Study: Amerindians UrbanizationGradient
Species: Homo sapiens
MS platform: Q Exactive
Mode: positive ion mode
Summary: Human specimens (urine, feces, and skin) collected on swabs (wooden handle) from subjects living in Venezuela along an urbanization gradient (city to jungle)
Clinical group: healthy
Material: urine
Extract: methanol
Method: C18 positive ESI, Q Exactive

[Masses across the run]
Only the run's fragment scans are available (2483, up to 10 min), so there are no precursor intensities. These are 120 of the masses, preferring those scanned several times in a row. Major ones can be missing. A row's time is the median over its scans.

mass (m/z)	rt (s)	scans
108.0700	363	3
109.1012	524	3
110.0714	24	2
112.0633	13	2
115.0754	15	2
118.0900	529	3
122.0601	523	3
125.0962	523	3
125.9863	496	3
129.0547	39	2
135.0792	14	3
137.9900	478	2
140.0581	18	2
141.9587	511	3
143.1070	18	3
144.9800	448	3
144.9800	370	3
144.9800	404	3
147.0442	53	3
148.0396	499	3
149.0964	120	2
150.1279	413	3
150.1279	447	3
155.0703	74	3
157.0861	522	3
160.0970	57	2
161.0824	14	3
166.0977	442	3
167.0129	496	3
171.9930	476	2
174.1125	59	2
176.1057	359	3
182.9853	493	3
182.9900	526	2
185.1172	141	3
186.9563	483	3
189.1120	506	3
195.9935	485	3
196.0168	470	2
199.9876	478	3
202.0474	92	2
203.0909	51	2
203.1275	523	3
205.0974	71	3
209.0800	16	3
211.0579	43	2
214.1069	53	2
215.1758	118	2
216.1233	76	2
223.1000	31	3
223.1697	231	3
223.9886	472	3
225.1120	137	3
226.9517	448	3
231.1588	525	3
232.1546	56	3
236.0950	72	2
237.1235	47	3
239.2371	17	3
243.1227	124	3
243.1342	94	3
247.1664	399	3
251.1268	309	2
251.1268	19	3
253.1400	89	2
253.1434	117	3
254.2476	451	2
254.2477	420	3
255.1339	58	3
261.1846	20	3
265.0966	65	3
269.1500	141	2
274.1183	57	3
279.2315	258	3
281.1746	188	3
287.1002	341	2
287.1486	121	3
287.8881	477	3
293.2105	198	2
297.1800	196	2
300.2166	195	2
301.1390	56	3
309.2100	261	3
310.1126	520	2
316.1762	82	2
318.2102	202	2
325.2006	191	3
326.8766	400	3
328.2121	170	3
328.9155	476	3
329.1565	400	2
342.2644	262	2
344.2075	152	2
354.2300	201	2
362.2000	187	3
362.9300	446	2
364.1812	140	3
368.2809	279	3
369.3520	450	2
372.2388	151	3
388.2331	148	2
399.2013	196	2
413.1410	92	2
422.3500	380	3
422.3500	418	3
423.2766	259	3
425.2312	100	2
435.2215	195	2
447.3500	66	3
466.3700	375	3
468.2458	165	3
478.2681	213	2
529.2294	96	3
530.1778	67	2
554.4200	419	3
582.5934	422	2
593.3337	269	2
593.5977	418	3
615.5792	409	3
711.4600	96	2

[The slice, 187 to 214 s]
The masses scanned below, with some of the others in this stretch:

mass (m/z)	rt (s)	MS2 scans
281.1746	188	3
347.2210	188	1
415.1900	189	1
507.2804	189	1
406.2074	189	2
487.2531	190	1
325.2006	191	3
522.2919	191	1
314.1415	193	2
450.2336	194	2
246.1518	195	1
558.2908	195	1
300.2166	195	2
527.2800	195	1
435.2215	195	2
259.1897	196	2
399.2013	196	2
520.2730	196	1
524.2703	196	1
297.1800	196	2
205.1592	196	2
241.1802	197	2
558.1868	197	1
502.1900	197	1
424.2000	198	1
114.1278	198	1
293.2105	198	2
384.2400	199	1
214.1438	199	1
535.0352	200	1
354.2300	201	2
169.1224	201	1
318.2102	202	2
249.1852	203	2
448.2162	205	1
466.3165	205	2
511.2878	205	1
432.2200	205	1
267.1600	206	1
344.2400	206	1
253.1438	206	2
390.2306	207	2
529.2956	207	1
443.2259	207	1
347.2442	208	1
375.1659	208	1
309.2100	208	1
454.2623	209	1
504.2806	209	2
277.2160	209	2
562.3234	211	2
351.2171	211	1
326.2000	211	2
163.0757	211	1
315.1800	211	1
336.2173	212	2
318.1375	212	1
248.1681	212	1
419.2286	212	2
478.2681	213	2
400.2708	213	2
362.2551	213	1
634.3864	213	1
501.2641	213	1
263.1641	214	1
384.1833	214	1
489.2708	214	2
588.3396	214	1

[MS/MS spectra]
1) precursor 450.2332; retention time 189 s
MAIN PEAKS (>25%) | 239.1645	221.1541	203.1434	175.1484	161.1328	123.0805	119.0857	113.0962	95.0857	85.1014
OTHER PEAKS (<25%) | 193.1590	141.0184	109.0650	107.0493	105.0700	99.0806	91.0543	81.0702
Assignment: Likely formula C20H32O10 ([M+NH4]+, ion C20H36NO10+). Confidence 0.92.
Assigned peaks:
81.0702 C6H9+
85.1014 C6H13+
91.0543 C7H7+
95.0857 C7H11+
99.0806 C6H11O+
105.0700 C8H9+
107.0493 C7H7O+
109.0650 C7H9O+
113.0962 C7H13O+
119.0857 C9H11+
123.0805 C8H11O+
141.0184 C6H5O4+
161.1328 C12H17+
175.1484 C13H19+
193.1590 C13H21O+
203.1434 C14H19O+
221.1541 C14H21O2+
239.1645 C14H23O3+

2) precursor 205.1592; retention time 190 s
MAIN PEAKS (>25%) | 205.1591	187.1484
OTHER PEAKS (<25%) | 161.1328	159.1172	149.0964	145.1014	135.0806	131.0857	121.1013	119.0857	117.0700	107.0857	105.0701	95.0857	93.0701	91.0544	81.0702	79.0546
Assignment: Ion formula C14H21O+; adduct and structure open. Confidence 1.00.
Assigned peaks:
79.0546 C6H7+ loss of C8H14O
81.0702 C6H9+ loss of C8H12O
91.0544 C7H7+ loss of C7H14O
93.0701 C7H9+ loss of C7H12O
95.0857 C7H11+ loss of C7H10O
105.0701 C8H9+ loss of C6H12O
107.0857 C8H11+ loss of C6H10O
117.0700 C9H9+ loss of C5H12O
119.0857 C9H11+ loss of C5H10O
131.0857 C10H11+ loss of C4H10O
135.0806 C9H11O+ loss of C5H10
145.1014 C11H13+ loss of C3H8O
149.0964 C10H13O+ loss of C4H8
159.1172 C12H15+ loss of C2H6O
161.1328 C12H17+ loss of C2H4O
187.1484 C14H19+ loss of H2O
205.1591 precursor

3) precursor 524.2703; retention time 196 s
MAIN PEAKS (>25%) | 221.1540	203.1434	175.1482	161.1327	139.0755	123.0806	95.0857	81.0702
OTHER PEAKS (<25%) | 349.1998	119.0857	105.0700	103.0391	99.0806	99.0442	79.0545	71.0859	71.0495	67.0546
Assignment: Tentative formulas, best first: C23H42NO12+, score 0.35; C27H42NO7S+, score 0.11. Fragments with one fitting formula: 161.1327 C12H17+, 119.0857 C9H11+, 105.0700 C8H9+, 103.0391 C4H7O3+, 95.0857 C7H11+, 81.0702 C6H9+, 79.0545 C6H7+, 71.0859 C5H11+, 71.0495 C4H7O+, 67.0546 C5H7+.

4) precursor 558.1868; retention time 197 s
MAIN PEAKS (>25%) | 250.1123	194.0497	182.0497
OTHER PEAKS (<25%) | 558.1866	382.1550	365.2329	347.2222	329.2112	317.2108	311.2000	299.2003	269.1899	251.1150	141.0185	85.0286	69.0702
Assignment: Likely formula C22H31N5O10S ([M+H]+, ion C22H32N5O10S+). Confidence 0.95. Class: Purine nucleosides.
Assigned peaks:
182.0497 C6H8N5S+
382.1550 C16H24N5O4S+ loss of C6H8O6
558.1866 precursor

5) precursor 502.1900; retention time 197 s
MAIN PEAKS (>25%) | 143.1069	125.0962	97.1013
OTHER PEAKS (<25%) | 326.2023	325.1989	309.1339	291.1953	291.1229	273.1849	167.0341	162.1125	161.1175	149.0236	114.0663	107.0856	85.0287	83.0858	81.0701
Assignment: Likely formula C22H28O12 ([M+NH4]+, ion C22H32NO12+). Confidence 0.94. Class: Organooxygen compounds.
Assigned peaks:
81.0701 C6H9+
83.0858 C6H11+
85.0287 C4H5O2+
97.1013 C7H13+
107.0856 C8H11+
125.0962 C8H13O+
143.1069 C8H15O2+
149.0236 C8H5O3+
161.1175 C8H17O3+
162.1125 C7H16NO3+
167.0341 C8H7O4+
273.1849 C18H25O2+
291.1229 C16H19O5+
291.1953 C18H27O3+
309.1339 C16H21O6+ loss of C6H11NO6

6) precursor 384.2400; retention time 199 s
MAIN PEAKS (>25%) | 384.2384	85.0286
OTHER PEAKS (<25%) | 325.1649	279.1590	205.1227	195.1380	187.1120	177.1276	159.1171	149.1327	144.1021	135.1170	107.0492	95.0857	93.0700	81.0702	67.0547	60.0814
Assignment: acylcarnitine; CAR 13:3;O2; C20H33NO6; [M+H]+.
Assigned peaks:
60.0814 C3H10N+
67.0547 C5H7+
81.0702 C6H9+
85.0286 C4H5O2+
93.0700 C7H9+
95.0857 C7H11+
107.0492 C7H7O+
135.1170 C10H15+
144.1021 C7H14NO2+
149.1327 C11H17+
159.1171 C12H15+
177.1276 C12H17O+
187.1120 C13H15O+
195.1380 C12H19O2+ loss of C8H15NO4
205.1227 C13H17O2+ loss of C7H17NO4
279.1590 C16H23O4+ loss of C4H11NO2
325.1649 C17H25O6+ loss of C3H9N
384.2384 precursor

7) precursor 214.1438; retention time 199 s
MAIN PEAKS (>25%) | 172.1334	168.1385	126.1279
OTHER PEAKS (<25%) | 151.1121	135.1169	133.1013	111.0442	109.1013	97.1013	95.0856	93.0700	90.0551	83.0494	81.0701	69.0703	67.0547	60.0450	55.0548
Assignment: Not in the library, but it fragments like 1-acetamido-4-methylcyclohexane-1-carboxylic acid (CC(=O)NC1(C(=O)O)CCC(C)CC1) offset by +14.0157 = +CH2. Likely C11H19NO3, observed as [M+H]+. The scaffold is a hypothesis.
Assigned peaks:
55.0548 C4H7+ loss of C7H13NO3
60.0450 C2H6NO+ loss of C9H14O2
67.0547 C5H7+ loss of C6H13NO3
69.0703 C5H9+ loss of C6H11NO3
81.0701 C6H9+ loss of C5H11NO3
93.0700 C7H9+ loss of C4H11NO3
95.0856 C7H11+ loss of C4H9NO3
109.1013 C8H13+ loss of C3H7NO3
126.1279 C8H16N+ loss of C3H4O3
168.1385 C10H18NO+ loss of CH2O2
172.1334 C9H18NO2+ loss of C2H2O

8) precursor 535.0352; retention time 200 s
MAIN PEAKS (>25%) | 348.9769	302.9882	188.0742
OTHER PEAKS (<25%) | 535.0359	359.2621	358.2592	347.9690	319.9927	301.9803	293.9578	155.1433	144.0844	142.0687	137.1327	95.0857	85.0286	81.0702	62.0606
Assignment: Fragments with one fitting formula: 137.1327 C10H17+, 95.0857 C7H11+, 85.0286 C4H5O2+, 81.0702 C6H9+, 62.0606 C2H8NO+.

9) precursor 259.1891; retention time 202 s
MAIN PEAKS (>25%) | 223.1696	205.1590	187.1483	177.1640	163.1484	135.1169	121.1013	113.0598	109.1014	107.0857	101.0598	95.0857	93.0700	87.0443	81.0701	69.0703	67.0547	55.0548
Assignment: Likely formula C14H26O4 ([M+H]+, ion C14H27O4+). Confidence 0.90.
Assigned peaks:
55.0548 C4H7+
67.0547 C5H7+ loss of C9H20O4
69.0703 C5H9+ loss of C9H18O4
81.0701 C6H9+ loss of C8H18O4
87.0443 C4H7O2+ loss of C10H20O2
93.0700 C7H9+
95.0857 C7H11+ loss of C7H16O4
101.0598 C5H9O2+ loss of C9H18O2
107.0857 C8H11+
109.1014 C8H13+ loss of C6H14O4
113.0598 C6H9O2+ loss of C8H18O2
135.1169 C10H15+
163.1484 C12H19+
177.1640 C13H21+
187.1483 C14H19+
205.1590 C14H21O+ loss of 3 H2O
223.1696 C14H23O2+ loss of 2 H2O

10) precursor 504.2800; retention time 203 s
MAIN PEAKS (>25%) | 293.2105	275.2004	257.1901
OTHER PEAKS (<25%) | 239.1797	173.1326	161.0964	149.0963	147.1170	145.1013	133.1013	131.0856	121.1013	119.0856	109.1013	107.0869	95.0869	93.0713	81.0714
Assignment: Likely formula C24H38O10 ([M+NH4]+, ion C24H42NO10+). Confidence 0.98.
Assigned peaks:
109.1013 C8H13+
119.0856 C9H11+
131.0856 C10H11+
145.1013 C11H13+
147.1170 C11H15+
149.0963 C10H13O+
161.0964 C11H13O+
173.1326 C13H17+
239.1797 C18H23+
257.1901 C18H25O+
275.2004 C18H27O2+
293.2105 C18H29O3+

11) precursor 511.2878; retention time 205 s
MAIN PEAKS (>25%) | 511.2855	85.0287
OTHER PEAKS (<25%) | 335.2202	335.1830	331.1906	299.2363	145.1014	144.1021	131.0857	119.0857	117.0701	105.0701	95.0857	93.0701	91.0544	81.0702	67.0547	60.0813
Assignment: Tentative formulas, best first: C22H43N2O11+, score 0.10. Fragments with one fitting formula: 145.1014 C11H13+, 131.0857 C10H11+, 119.0857 C9H11+, 117.0701 C9H9+, 105.0701 C8H9+, 95.0857 C7H11+, 93.0701 C7H9+, 91.0544 C7H7+, 85.0287 C4H5O2+, 81.0702 C6H9+, 67.0547 C5H7+, 60.0813 C3H10N+. Possible markers: 85.0287 (the acylcarnitine marker).

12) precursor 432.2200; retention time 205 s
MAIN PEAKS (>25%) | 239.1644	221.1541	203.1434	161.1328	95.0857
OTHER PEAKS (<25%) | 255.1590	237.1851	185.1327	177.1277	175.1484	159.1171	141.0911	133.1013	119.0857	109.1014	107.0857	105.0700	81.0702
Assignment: Likely formula C20H30O9 ([M+NH4]+, ion C20H34NO9+). Confidence 0.80.
Assigned peaks:
81.0702 C6H9+
95.0857 C7H11+
105.0700 C8H9+
107.0857 C8H11+
109.1014 C8H13+
119.0857 C9H11+
141.0911 C8H13O2+
159.1171 C12H15+
161.1328 C12H17+
175.1484 C13H19+
177.1277 C12H17O+
185.1327 C14H17+
203.1434 C14H19O+
221.1541 C14H21O2+
237.1851 C15H25O2+ loss of C5H9NO7
239.1644 C14H23O3+ loss of C6H11NO6
255.1590 C14H23O4+ loss of C6H11NO5

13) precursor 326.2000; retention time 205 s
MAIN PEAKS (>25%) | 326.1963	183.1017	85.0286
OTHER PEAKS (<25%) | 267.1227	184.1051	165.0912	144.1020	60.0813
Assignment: Fragments with one fitting formula: 85.0286 C4H5O2+, 60.0813 C3H10N+. Possible markers: 85.0286 (the acylcarnitine marker).

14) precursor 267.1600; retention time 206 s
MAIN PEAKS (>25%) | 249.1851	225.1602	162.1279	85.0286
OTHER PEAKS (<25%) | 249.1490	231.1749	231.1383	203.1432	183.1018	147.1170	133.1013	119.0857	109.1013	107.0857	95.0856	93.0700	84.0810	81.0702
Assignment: Losses from the precursor: H2O to 249.1490, 2 H2O to 231.1383, CH2O2 + H2O to 203.1432. Fragments with one fitting formula: 162.1279 C11H16N+, 147.1170 C11H15+, 119.0857 C9H11+, 109.1013 C8H13+, 107.0857 C8H11+, 95.0856 C7H11+, 93.0700 C7H9+, 85.0286 C4H5O2+, 84.0810 C5H10N+, 81.0702 C6H9+.

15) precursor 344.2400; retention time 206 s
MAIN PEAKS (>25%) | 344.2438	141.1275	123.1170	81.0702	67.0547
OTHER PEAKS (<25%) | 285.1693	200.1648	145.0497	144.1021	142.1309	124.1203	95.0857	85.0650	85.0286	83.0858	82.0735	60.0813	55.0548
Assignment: Best ion formula, uncertain: C18H34NO5+. Confidence 0.79.
Assigned peaks:
60.0813 C3H10N+
67.0547 C5H7+
81.0702 C6H9+
83.0858 C6H11+
85.0286 C4H5O2+
123.1170 C9H15+
141.1275 C9H17O+
144.1021 C7H14NO2+
145.0497 C6H9O4+ loss of C12H25NO
285.1693 C15H25O5+ loss of C3H9N
344.2438 precursor

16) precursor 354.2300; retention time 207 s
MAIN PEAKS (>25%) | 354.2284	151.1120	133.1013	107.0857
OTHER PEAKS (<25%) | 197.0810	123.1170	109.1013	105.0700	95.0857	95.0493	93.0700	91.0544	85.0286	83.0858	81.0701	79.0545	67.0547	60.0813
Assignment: Likely formula C19H31NO5 ([M+H]+, ion C19H32NO5+). Confidence 0.94. Class: Fatty Acyls.
Possible structures for C19H31NO5 [M+H]+ (probability):
0.18 CCC=CCC1C(=O)CCC1CC(=O)OC(CC(=O)[O-])C[N+](C)(C)C (in silico)
0.82 other
Assigned peaks:
60.0813 C3H10N+
67.0547 C5H7+
79.0545 C6H7+
81.0701 C6H9+
83.0858 C6H11+
85.0286 C4H5O2+
91.0544 C7H7+
93.0700 C7H9+
95.0493 C6H7O+
95.0857 C7H11+
105.0700 C8H9+
107.0857 C8H11+
109.1013 C8H13+
123.1170 C9H15+
151.1120 C10H15O+
197.0810 C10H13O4+ loss of C9H19NO
354.2284 precursor

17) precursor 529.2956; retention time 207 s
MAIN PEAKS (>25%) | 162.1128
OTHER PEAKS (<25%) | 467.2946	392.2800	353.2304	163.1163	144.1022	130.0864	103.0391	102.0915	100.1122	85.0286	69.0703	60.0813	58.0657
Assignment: Tentative formulas, best first: C26H45N2O7S+, score 0.15. Fragments with one fitting formula: 103.0391 C4H7O3+, 85.0286 C4H5O2+, 60.0813 C3H10N+. Possible markers: 85.0286 (the acylcarnitine marker).

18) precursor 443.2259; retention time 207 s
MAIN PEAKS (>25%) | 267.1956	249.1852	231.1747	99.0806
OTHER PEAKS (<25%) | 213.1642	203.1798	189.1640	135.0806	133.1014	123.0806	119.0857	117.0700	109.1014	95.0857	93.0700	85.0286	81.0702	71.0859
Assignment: Tentative formulas, best first: C22H35O9+, score 0.23; C26H35O4S+, score 0.09. Losses from the precursor: C6H8O6 to 267.1956. Fragments with one fitting formula: 119.0857 C9H11+, 117.0700 C9H9+, 109.1014 C8H13+, 95.0857 C7H11+, 93.0700 C7H9+, 85.0286 C4H5O2+, 81.0702 C6H9+, 71.0859 C5H11+.

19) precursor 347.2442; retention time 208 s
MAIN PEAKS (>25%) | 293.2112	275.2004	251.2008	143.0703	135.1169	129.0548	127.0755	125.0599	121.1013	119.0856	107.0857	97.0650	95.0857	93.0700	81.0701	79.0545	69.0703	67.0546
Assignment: Likely formula C18H34O6 ([M+H]+, ion C18H35O6+). Confidence 0.93.
Assigned peaks:
67.0546 C5H7+
69.0703 C5H9+
79.0545 C6H7+
81.0701 C6H9+
93.0700 C7H9+
95.0857 C7H11+
97.0650 C6H9O+
107.0857 C8H11+
119.0856 C9H11+
125.0599 C7H9O2+
127.0755 C7H11O2+
129.0548 C6H9O3+
135.1169 C10H15+
143.0703 C7H11O3+
251.2008 C16H27O2+
275.2004 C18H27O2+
293.2112 C18H29O3+ loss of 3 H2O

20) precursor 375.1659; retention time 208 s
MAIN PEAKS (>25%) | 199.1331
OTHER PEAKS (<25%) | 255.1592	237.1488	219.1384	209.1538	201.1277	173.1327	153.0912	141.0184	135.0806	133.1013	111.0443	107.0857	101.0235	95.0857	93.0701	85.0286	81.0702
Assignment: Likely formula C17H26O9 ([M+H]+, ion C17H27O9+). Confidence 0.79.
Possible structures for C17H26O9 [M+H]+ (probability):
0.14 COC(=O)C1C(C=C(C)COC2OC(C(=O)O)C(O)C(O)C2O)C1(C)C
0.03 CC(C)C1CCC(COC2OC(C(=O)O)C(O)C(O)C2O)C(C=O)=C1O (in silico)
0.83 other
Assigned peaks:
81.0702 C6H9+
85.0286 C4H5O2+
93.0701 C7H9+
95.0857 C7H11+
101.0235 C4H5O3+
107.0857 C8H11+
111.0443 C6H7O2+
135.0806 C9H11O+
141.0184 C6H5O4+
153.0912 C9H13O2+
173.1327 C13H17+
199.1331 C11H19O3+ loss of C6H8O6
201.1277 C14H17O+
209.1538 C13H21O2+ loss of C4H6O7
219.1384 C14H19O2+ loss of C3H8O7
237.1488 C14H21O3+ loss of C3H6O6
255.1592 C14H23O4+ loss of C3H4O5

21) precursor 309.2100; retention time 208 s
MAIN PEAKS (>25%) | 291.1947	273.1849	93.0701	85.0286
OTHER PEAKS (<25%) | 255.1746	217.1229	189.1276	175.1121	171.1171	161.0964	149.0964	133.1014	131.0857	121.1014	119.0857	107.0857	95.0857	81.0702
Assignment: Fragments with one fitting formula: 131.0857 C10H11+, 119.0857 C9H11+, 107.0857 C8H11+, 95.0857 C7H11+, 93.0701 C7H9+, 85.0286 C4H5O2+, 81.0702 C6H9+.

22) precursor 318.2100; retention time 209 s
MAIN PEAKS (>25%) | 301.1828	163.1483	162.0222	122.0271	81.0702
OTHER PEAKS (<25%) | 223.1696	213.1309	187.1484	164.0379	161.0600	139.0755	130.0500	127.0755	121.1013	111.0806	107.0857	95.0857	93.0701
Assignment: Best ion formula, uncertain: C16H32NO3S+. Confidence 0.76.
Assigned peaks:
81.0702 C6H9+
93.0701 C7H9+
95.0857 C7H11+
107.0857 C8H11+
111.0806 C7H11O+
122.0271 C3H8NO2S+ loss of C13H24O
127.0755 C7H11O2+ loss of C9H21NOS
130.0500 C5H8NO3+ loss of C11H24S
139.0755 C8H11O2+
162.0222 C5H8NO3S+ loss of C11H24
163.1483 C12H19+
164.0379 C5H10NO3S+ loss of C11H22
187.1484 C14H19+
213.1309 C12H21OS+ loss of C4H11NO2
223.1696 C14H23O2+
301.1828 C16H29O3S+ loss of NH3

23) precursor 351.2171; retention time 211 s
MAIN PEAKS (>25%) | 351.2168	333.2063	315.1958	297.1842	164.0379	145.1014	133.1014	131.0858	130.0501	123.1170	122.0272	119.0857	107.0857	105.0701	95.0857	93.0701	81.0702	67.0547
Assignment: Ion formula C20H31O5+; adduct and structure open. Confidence 0.99.
Assigned peaks:
67.0547 C5H7+
81.0702 C6H9+
93.0701 C7H9+
95.0857 C7H11+
105.0701 C8H9+
107.0857 C8H11+
119.0857 C9H11+
123.1170 C9H15+
131.0858 C10H11+
145.1014 C11H13+
297.1842 C20H25O2+ loss of 3 H2O
315.1958 C20H27O3+ loss of 2 H2O
333.2063 C20H29O4+ loss of H2O
351.2168 precursor

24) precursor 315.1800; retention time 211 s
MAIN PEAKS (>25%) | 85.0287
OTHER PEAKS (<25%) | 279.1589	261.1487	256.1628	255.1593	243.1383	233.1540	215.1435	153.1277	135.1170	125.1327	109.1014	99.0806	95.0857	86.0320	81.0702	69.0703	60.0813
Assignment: Best ion formula, uncertain: C16H27O6+. Another ion of the same compound would help confirm this. Confidence 0.73.
Assigned peaks:
85.0287 C4H5O2+
135.1170 C10H15+ loss of C6H12O6
153.1277 C10H17O+ loss of C6H10O5
215.1435 C15H19O+
243.1383 C16H19O2+
255.1593 C14H23O4+ loss of C2H4O2
261.1487 C16H21O3+ loss of 3 H2O
279.1589 C16H23O4+ loss of 2 H2O

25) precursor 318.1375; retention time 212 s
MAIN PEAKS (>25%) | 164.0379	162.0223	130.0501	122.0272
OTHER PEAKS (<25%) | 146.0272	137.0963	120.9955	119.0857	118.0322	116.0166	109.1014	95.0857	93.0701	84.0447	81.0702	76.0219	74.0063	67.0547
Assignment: Best ion formula, uncertain: C14H24NO5S+. Confidence 0.53.
Assigned peaks:
67.0547 C5H7+
74.0063 C2H4NS+
76.0219 C2H6NS+
81.0702 C6H9+
84.0447 C4H6NO+
93.0701 C7H9+
95.0857 C7H11+
109.1014 C8H13+
116.0166 C4H6NOS+
118.0322 C4H8NOS+
119.0857 C9H11+ loss of C5H13NO5S
120.9955 C3H5O3S+ loss of C11H19NO2
122.0272 C3H8NO2S+ loss of C11H16O3
130.0501 C5H8NO3+ loss of C9H16O2S
137.0963 C9H13O+ loss of C5H11NO4S
146.0272 C5H8NO2S+ loss of C9H16O3
162.0223 C5H8NO3S+ loss of C9H16O2
164.0379 C5H10NO3S+ loss of C9H14O2

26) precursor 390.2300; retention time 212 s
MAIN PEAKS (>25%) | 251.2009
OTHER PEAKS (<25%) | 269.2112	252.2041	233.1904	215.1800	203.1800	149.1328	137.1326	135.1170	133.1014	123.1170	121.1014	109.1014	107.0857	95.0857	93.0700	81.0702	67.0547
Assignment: Best ion formula, uncertain: C22H32NO5+. Confidence 0.77.
Assigned peaks:
67.0547 C5H7+
81.0702 C6H9+
93.0700 C7H9+
95.0857 C7H11+
107.0857 C8H11+
109.1014 C8H13+
123.1170 C9H15+
135.1170 C10H15+
137.1326 C10H17+
149.1328 C11H17+
203.1800 C15H23+ loss of C7H9NO5
215.1800 C16H23+ loss of C6H9NO5
233.1904 C16H25O+ loss of C6H7NO4
251.2009 C16H27O2+ loss of C6H5NO3
269.2112 C16H29O3+ loss of C6H3NO2

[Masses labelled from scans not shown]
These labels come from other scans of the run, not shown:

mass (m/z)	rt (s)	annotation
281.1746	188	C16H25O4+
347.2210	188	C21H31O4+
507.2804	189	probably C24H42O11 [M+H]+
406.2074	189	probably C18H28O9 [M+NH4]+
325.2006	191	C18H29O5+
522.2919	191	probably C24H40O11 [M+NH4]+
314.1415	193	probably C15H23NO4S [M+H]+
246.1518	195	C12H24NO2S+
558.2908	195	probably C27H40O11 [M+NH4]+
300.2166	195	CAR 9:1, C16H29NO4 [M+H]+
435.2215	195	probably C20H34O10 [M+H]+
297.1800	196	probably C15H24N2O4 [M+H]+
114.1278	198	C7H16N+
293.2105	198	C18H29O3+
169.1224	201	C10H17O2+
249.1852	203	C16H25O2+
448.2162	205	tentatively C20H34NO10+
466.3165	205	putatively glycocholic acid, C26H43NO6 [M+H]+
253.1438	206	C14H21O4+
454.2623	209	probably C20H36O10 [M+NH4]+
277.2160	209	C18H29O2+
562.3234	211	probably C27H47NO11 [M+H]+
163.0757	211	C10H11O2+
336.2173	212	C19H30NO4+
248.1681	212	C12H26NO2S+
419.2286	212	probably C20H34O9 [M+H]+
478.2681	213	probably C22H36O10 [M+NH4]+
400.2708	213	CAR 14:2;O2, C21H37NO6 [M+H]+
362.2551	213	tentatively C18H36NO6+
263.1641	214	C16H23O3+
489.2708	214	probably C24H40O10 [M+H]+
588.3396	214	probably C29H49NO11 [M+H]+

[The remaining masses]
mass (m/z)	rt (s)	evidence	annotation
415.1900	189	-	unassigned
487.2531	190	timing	probably [M+H-H2O]+ of the molecule that gives 522.2919 (C24H40O11)
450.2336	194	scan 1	probably C20H32O10 [M+NH4]+
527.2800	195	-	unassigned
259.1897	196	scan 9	probably C14H26O4 [M+H]+
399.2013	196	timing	probably [M+H-2H2O]+ of the molecule that gives 435.2215 (C20H34O10)
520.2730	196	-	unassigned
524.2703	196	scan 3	unassigned
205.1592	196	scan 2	C14H21O+
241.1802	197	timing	probably [M+H-H2O]+ of the molecule that gives 259.1897 (C14H26O4)
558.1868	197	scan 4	probably C22H31N5O10S [M+H]+
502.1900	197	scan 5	probably C22H28O12 [M+NH4]+
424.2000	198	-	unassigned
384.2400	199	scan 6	CAR 13:3;O2, C20H33NO6 [M+H]+
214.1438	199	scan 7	probably C11H19NO3 [M+H]+
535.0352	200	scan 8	unassigned
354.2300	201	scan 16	probably C19H31NO5 [M+H]+
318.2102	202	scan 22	tentatively C16H32NO3S+
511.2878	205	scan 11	unassigned
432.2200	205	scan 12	probably C20H30O9 [M+NH4]+
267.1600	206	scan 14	unassigned
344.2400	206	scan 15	tentatively C18H34NO5+
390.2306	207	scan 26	tentatively C22H32NO5+
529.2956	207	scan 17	unassigned
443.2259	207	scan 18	unassigned
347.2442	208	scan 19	probably C18H34O6 [M+H]+
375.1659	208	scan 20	probably C17H26O9 [M+H]+
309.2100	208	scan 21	unassigned
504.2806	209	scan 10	probably C24H38O10 [M+NH4]+
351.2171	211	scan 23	C20H31O5+
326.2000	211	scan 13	unassigned
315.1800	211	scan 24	tentatively C16H27O6+
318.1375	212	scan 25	tentatively C14H24NO5S+
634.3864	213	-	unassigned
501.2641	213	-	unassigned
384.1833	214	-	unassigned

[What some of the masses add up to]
- At 191 s, 2 masses probably come from one molecule, C24H40O11: 522.2919 [M+NH4]+ and 487.2531 [M+H-H2O]+.
- At 195 s, 2 masses probably come from one molecule, C20H34O10: 435.2215 [M+H]+ and 399.2013 [M+H-2H2O]+.
- At 196 s, 2 masses probably come from one molecule, C14H26O4: 259.1897 [M+H]+ and 241.1802 [M+H-H2O]+.